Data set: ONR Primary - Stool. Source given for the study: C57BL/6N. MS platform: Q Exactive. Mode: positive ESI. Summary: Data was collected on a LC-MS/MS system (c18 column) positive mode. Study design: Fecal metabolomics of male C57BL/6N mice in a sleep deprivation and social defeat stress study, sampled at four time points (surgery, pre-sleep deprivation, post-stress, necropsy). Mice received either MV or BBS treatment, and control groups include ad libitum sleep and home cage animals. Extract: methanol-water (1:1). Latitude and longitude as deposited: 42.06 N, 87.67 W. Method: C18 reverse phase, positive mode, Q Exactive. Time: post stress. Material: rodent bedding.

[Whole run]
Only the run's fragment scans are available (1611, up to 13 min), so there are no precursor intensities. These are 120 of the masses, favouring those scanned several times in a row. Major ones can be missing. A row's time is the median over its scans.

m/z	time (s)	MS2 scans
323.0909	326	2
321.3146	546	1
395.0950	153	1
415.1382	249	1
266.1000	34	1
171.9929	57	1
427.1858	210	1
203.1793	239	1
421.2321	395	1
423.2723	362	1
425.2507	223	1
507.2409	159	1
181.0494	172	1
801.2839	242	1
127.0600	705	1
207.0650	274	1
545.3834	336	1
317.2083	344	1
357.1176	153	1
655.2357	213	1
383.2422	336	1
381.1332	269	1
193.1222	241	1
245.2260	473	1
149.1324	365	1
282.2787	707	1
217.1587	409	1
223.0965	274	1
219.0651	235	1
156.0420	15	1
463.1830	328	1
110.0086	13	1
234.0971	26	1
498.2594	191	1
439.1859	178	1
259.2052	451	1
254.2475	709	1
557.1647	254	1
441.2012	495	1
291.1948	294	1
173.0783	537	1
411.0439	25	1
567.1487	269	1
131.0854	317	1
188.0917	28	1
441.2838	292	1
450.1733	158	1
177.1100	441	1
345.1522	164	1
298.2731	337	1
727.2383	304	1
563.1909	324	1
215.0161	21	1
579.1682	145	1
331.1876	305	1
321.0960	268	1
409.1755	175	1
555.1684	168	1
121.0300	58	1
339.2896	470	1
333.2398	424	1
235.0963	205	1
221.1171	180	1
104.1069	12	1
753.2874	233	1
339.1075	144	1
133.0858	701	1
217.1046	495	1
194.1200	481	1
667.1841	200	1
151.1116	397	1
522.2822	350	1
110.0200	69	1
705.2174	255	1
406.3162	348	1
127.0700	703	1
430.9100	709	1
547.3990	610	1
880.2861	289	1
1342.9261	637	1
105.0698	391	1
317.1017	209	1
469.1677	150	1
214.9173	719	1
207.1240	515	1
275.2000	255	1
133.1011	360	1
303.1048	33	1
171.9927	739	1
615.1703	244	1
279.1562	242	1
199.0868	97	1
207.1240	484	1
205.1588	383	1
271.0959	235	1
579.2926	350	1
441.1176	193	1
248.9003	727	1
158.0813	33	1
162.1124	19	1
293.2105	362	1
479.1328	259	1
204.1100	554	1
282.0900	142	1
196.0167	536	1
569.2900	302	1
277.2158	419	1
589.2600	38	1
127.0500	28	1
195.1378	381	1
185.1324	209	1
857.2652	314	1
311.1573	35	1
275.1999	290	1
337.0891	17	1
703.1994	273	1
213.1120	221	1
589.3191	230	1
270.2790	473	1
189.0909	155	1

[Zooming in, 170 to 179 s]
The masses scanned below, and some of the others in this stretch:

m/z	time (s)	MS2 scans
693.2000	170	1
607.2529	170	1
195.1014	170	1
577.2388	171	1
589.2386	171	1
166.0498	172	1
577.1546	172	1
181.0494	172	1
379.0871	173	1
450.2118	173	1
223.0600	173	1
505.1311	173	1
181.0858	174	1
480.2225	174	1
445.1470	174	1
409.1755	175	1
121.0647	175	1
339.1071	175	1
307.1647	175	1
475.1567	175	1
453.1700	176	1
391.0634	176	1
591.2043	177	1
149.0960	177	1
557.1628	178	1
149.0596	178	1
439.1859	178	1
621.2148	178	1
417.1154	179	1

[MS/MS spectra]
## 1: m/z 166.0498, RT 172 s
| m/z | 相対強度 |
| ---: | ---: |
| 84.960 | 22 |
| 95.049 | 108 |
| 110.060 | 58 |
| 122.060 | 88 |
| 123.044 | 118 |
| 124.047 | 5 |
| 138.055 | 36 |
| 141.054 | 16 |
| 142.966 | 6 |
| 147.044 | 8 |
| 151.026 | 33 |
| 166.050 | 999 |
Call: Tentative: Coixol (C8H7NO3, [M+H]+), COc1ccc2[nH]c(=O)oc2c1, or a close isomer. Class: Organoheterocyclic compounds > Benzoxazoles.
Peak assignments:
m/z 95.049 C6H7O+ (loss of C2HNO2)
m/z 110.060 C6H8NO+ (loss of C2O2)
m/z 122.060 C7H8NO+ (loss of CO2)
m/z 123.044 C7H7O2+ (loss of HNCO)
m/z 138.055 C7H8NO2+ (loss of CO)
m/z 151.026 C7H5NO3+•
m/z 166.050 C8H8NO3+ (precursor)

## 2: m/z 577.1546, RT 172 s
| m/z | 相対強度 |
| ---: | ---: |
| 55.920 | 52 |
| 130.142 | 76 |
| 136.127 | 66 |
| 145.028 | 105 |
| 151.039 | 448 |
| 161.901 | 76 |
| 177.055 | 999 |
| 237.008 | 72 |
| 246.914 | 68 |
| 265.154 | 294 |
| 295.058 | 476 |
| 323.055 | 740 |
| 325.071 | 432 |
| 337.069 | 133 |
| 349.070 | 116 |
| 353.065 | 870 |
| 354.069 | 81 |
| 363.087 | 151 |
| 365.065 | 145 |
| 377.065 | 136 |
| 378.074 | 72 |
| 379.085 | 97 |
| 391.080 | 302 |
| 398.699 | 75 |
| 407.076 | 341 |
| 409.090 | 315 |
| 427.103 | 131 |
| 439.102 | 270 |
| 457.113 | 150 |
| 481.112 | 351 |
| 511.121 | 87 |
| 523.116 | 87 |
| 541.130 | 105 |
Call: Ion C27H29O14+, likely [M+H]+ of C27H28O14; structure open.
Peak assignments:
m/z 145.028 C9H5O2+
m/z 151.039 C8H7O3+
m/z 177.055 C10H9O3+
m/z 323.055 C18H11O6+
m/z 325.071 C18H13O6+
m/z 337.069 C19H13O6+
m/z 349.070 C20H13O6+
m/z 353.065 C19H13O7+
m/z 363.087 C21H15O6+
m/z 365.065 C20H13O7+
m/z 409.090 C22H17O8+ (loss of C5H12O6)
m/z 427.103 C22H19O9+ (loss of C5H10O5)
m/z 439.102 C23H19O9+ (loss of C4H10O5)
m/z 457.113 C23H21O10+ (loss of C4H8O4)
m/z 481.112 C25H21O10+
m/z 511.121 C26H23O11+

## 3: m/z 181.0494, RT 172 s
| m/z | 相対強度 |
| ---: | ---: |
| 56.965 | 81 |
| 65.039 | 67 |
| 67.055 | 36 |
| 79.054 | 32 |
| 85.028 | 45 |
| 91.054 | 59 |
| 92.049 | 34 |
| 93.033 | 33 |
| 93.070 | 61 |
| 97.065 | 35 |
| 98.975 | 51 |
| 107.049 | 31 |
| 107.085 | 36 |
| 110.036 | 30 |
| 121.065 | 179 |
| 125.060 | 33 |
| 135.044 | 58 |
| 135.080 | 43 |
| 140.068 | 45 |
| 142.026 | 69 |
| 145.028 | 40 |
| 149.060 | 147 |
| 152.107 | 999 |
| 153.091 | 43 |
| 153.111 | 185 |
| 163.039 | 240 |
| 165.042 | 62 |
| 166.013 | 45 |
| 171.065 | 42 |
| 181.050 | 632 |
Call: Composition C9H9O4+; not identified further. A better scan would help confirm this.

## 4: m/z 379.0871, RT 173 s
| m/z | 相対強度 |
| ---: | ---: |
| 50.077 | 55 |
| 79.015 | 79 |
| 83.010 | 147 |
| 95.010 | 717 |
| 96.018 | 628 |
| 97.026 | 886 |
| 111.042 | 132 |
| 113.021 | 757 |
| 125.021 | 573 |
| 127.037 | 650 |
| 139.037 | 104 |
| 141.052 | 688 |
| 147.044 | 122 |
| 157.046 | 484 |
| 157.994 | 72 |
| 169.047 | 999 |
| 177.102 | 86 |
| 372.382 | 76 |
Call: No annotation.

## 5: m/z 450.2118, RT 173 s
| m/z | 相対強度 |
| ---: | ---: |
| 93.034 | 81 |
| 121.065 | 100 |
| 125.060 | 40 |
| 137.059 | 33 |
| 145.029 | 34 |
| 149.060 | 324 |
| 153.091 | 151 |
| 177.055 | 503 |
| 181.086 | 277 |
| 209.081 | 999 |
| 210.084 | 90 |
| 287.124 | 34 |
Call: Ion C23H32NO8+, likely [M+NH4]+ of C23H28O8; structure open.
Peak assignments:
m/z 93.034 C6H5O+
m/z 121.065 C8H9O+
m/z 149.060 C9H9O2+
m/z 153.091 C9H13O2+
m/z 177.055 C10H9O3+
m/z 181.086 C10H13O3+
m/z 209.081 C11H13O4+

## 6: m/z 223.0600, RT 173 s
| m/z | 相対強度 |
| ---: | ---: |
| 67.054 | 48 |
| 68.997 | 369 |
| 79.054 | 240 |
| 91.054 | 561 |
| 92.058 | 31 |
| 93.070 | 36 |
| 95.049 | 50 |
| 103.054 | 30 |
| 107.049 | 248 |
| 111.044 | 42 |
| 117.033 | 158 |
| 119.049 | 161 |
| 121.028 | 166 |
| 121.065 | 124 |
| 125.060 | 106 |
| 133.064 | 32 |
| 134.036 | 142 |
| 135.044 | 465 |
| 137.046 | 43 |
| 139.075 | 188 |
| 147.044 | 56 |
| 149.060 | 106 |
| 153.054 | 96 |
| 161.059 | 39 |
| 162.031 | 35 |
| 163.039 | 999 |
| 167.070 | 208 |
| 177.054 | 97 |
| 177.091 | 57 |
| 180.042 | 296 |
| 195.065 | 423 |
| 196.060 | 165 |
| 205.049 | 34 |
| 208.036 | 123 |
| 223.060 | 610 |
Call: Composition C11H11O5+; not identified further.
Peak assignments:
m/z 67.054 C5H7+ (loss of C6H4O5)
m/z 68.997 C3HO2+ (loss of C8H10O3)
m/z 79.054 C6H7+ (loss of C5H4O5)
m/z 91.054 C7H7+ (loss of C4H4O5)
m/z 95.049 C6H7O+ (loss of C5H4O4)
m/z 107.049 C7H7O+ (loss of C4H4O4)
m/z 111.044 C6H7O2+ (loss of C5H4O3)
m/z 117.033 C8H5O+ (loss of C3H6O4)
m/z 119.049 C8H7O+ (loss of C3H4O4)
m/z 121.028 C7H5O2+ (loss of C4H6O3)
m/z 121.065 C8H9O+ (loss of C3H2O4)
m/z 125.060 C7H9O2+ (loss of C4H2O3)
m/z 134.036 C8H6O2+•
m/z 135.044 C8H7O2+ (loss of C3H4O3)
m/z 139.075 C8H11O2+ (loss of C3O3)
m/z 147.044 C9H7O2+ (loss of C2H4O3)
m/z 149.060 C9H9O2+ (loss of C2H2O3)
m/z 153.054 C8H9O3+ (loss of C3H2O2)
m/z 163.039 C9H7O3+ (loss of C2H4O2)
m/z 167.070 C9H11O3+ (loss of C2O2)
m/z 177.054 C10H9O3+ (loss of CH2O2)
m/z 180.042 C9H8O4+•
m/z 195.065 C10H11O4+ (loss of CO)
m/z 208.036 C10H8O5+•
m/z 223.060 C11H11O5+ (precursor)

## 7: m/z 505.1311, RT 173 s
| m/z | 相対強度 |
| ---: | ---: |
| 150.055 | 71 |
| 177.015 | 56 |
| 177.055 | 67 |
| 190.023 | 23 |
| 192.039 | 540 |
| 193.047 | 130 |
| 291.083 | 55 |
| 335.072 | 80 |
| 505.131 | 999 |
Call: [M+Na]+ of C22H26O12; a weak lead is COc1cc(C(=O)OCC2OC(Oc3cc(OC)c(O)c(OC)c3)C(O)C(O)C2O)ccc1O or something close to it.
Peak assignments:
m/z 177.015 C7H6NaO4+
m/z 177.055 C10H9O3+
m/z 192.039 C8H9NaO4+•
m/z 193.047 C8H10NaO4+
m/z 291.083 C13H16NaO6+
m/z 335.072 C14H16NaO8+ (loss of C8H10O4)
m/z 505.131 C22H26NaO12+ (precursor)

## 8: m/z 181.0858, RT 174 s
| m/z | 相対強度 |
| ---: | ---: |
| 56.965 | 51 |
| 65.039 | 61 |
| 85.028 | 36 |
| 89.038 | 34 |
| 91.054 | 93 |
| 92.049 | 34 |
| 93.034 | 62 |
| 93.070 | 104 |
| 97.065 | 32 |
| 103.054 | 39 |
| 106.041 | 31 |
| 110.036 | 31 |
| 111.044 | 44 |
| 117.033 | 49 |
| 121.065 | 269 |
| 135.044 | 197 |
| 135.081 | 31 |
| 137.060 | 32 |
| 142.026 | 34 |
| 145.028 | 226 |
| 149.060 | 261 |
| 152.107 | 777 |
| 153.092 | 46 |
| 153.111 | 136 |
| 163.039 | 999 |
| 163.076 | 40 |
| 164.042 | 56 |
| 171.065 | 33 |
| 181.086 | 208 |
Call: Composition C10H13O3+; not identified further. Some main peaks are unassigned, so the spectrum may be mixed.

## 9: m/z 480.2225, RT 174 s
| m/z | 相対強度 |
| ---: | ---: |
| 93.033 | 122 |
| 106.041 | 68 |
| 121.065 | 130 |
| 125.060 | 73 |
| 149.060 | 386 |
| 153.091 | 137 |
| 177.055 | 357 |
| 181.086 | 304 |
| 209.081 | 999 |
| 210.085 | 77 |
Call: Ion C24H34NO9+, likely [M+NH4]+ of C24H30O9; structure open.
Peak assignments:
m/z 93.033 C6H5O+
m/z 121.065 C8H9O+
m/z 125.060 C7H9O2+
m/z 149.060 C9H9O2+
m/z 153.091 C9H13O2+
m/z 177.055 C10H9O3+
m/z 181.086 C10H13O3+
m/z 209.081 C11H13O4+

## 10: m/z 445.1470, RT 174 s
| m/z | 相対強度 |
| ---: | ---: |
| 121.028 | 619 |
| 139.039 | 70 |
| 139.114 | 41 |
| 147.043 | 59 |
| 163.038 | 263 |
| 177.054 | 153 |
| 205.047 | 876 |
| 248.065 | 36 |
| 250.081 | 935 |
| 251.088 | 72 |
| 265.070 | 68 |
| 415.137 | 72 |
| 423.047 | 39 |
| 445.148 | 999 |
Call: Ion C21H26NaO9+, likely [M+Na]+ of C21H26O9; structure open.
Peak assignments:
m/z 121.028 C7H5O2+
m/z 139.039 C7H7O3+
m/z 163.038 C9H7O3+
m/z 177.054 C10H9O3+
m/z 205.047 C9H10NaO4+
m/z 250.081 C11H15NaO5+•
m/z 251.088 C11H16NaO5+ (loss of C10H10O4)
m/z 265.070 C13H13O6+ (loss of C8H13NaO3)
m/z 415.137 C20H24NaO8+ (loss of CH2O)
m/z 445.148 C21H26NaO9+ (precursor)

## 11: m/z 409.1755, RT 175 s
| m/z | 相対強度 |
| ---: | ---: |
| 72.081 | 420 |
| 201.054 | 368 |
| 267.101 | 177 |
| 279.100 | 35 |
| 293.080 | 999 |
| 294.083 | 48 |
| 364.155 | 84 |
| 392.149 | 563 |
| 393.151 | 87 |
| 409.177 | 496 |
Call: Ion C23H25N2O5+, likely [M+H]+ of C23H24N2O5; structure open.
Peak assignments:
m/z 72.081 C4H10N+
m/z 201.054 C12H9O3+
m/z 267.101 C17H15O3+ (loss of C6H10N2O2)
m/z 293.080 C18H13O4+ (loss of C5H12N2O)
m/z 364.155 C22H22NO4+ (loss of CH3NO)
m/z 392.149 C23H22NO5+ (loss of NH3)
m/z 409.177 C23H25N2O5+ (precursor)

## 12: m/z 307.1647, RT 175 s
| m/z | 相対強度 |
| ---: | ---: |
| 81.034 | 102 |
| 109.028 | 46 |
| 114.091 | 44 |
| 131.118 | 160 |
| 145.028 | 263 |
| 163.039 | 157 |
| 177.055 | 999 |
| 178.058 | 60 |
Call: N-(4-acetamidobutyl)-3-(4-hydroxy-3-methoxyphenyl)prop-2-enamide, C16H22N2O4, [M+H]+, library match (level 2). SMILES C(=Cc1ccc(O)c(OC)c1)C(=O)NCCCCNC(C)=O. Compound class: Phenylpropanoids and polyketides / Cinnamic acids and derivatives.
Peak assignments:
m/z 114.091 C6H12NO+ (piece *CCCCNC(C)=O)
m/z 131.118 C6H15N2O+ (piece *NCCCCNC(C)=O)
m/z 145.028 C9H5O2+ (loss of C7H18N2O2)
m/z 177.055 C10H9O3+ feruloyl acylium

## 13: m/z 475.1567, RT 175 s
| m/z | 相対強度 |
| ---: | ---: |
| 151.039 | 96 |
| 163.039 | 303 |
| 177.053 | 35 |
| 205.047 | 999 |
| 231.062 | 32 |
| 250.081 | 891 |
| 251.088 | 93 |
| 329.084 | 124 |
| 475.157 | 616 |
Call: Ion C22H28NaO10+, likely [M+Na]+ of C22H28O10; structure open.
Peak assignments:
m/z 151.039 C8H7O3+
m/z 163.039 C9H7O3+
m/z 205.047 C9H10NaO4+
m/z 250.081 C11H15NaO5+•
m/z 329.084 C12H18NaO9+ (loss of C10H10O)
m/z 475.157 C22H28NaO10+ (precursor)

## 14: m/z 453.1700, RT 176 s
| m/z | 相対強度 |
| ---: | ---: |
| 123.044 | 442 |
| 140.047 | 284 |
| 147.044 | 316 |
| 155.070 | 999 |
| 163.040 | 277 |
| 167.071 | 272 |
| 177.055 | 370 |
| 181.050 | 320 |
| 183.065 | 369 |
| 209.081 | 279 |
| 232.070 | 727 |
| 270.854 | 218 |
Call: By mass alone: 167.071 C9H11O3+, 155.070 C8H11O3+, 123.044 C7H7O2+.

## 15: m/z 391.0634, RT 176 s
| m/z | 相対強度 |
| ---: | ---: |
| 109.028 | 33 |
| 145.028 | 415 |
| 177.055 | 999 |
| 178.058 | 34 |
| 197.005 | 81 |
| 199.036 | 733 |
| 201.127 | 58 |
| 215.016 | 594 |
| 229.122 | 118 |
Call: Ion C16H16NaO10+, likely [M+Na]+ of C16H16O10; structure open.
Peak assignments:
m/z 145.028 C9H5O2+
m/z 177.055 C10H9O3+
m/z 197.005 C6H6NaO6+ (loss of C10H10O4)
m/z 199.036 C10H8NaO3+ (loss of C6H8O7)
m/z 215.016 C6H8NaO7+ (loss of C10H8O3)
Structure candidates for C16H16O10 [M+Na]+, most likely first:
0.21 COc1cc(C=CC(=O)OC(=O)CC(O)(CC(=O)O)C(=O)O)ccc1O
0.09 COc1cc(C=CC(=O)OC(C(=O)O)C(CC(=O)O)C(=O)O)ccc1O (in silico)
0.70 other

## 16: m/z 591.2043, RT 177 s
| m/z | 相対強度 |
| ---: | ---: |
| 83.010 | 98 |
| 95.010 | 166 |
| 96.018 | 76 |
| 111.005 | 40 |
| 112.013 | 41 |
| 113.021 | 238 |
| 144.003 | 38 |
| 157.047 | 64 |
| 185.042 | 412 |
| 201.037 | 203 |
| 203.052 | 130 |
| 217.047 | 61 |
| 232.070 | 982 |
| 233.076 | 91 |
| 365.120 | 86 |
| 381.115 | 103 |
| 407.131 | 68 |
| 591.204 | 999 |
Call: Ion C27H36NaO13+, likely [M+Na]+ of C27H36O13; structure open.
Peak assignments:
m/z 83.010 C2H4NaO2+
m/z 95.010 C3H4NaO2+
m/z 111.005 C3H4NaO3+
m/z 113.021 C3H6NaO3+
m/z 157.047 C5H10NaO4+
m/z 185.042 C6H10NaO5+
m/z 201.037 C6H10NaO6+
m/z 203.052 C6H12NaO6+
m/z 217.047 C10H10NaO4+
m/z 232.070 C11H13NaO4+•
m/z 365.120 C16H22NaO8+
m/z 381.115 C16H22NaO9+
m/z 407.131 C18H24NaO9+ (loss of C9H12O4)
m/z 591.204 C27H36NaO13+ (precursor)
Structure candidates for C27H36O13 [M+Na]+, most likely first:
0.06 Citrusin B, COc1cc(C(O)C(CO)Oc2c(OC)cc(C=CCO)cc2OC)ccc1OC1OC(CO)C(O)C(O)C1O
0.05 COc1cc(C(O)C(COC2OC(CO)C(O)C(O)C2O)Oc2c(OC)cc(C=CCO)cc2OC)ccc1O
0.05 Guaiacylglycerol beta-sinapyl ether 7-O-glucoside, COc1cc(C(OC2OC(CO)C(O)C(O)C2O)C(CO)Oc2c(OC)cc(C=CCO)cc2OC)ccc1O
0.84 other

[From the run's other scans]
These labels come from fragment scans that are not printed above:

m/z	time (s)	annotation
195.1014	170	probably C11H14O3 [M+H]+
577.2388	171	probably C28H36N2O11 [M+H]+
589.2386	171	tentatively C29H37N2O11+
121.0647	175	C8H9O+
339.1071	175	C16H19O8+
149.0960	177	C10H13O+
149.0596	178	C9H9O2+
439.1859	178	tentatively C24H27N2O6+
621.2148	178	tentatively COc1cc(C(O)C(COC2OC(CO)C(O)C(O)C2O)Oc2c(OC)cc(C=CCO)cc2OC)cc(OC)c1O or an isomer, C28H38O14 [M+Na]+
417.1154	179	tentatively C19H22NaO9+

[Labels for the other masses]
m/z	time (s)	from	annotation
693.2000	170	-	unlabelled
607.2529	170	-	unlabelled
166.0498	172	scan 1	tentatively Coixol or an isomer, C8H7NO3 [M+H]+
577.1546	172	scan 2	probably C27H28O14 [M+H]+
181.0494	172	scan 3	probably C9H9O4+
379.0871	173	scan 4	unlabelled
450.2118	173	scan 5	probably C23H28O8 [M+NH4]+
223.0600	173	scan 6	C11H11O5+
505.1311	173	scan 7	tentatively COc1cc(C(=O)OCC2OC(Oc3cc(OC)c(O)c(OC)c3)C(O)C(O)C2O)ccc1O or an isomer, C22H26O12 [M+Na]+
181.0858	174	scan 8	probably C10H13O3+ (the spectrum may be mixed)
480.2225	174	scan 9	probably C24H30O9 [M+NH4]+
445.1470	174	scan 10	probably C21H26O9 [M+Na]+
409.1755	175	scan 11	probably C23H24N2O5 [M+H]+
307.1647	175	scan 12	putatively N-(4-acetamidobutyl)-3-(4-hydroxy-3-methoxyphenyl)prop-2-enamide, C16H22N2O4 [M+H]+
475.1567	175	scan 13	probably C22H28O10 [M+Na]+
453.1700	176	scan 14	unlabelled
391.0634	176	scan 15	probably C16H16O10 [M+Na]+
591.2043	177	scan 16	probably C27H36O13 [M+Na]+
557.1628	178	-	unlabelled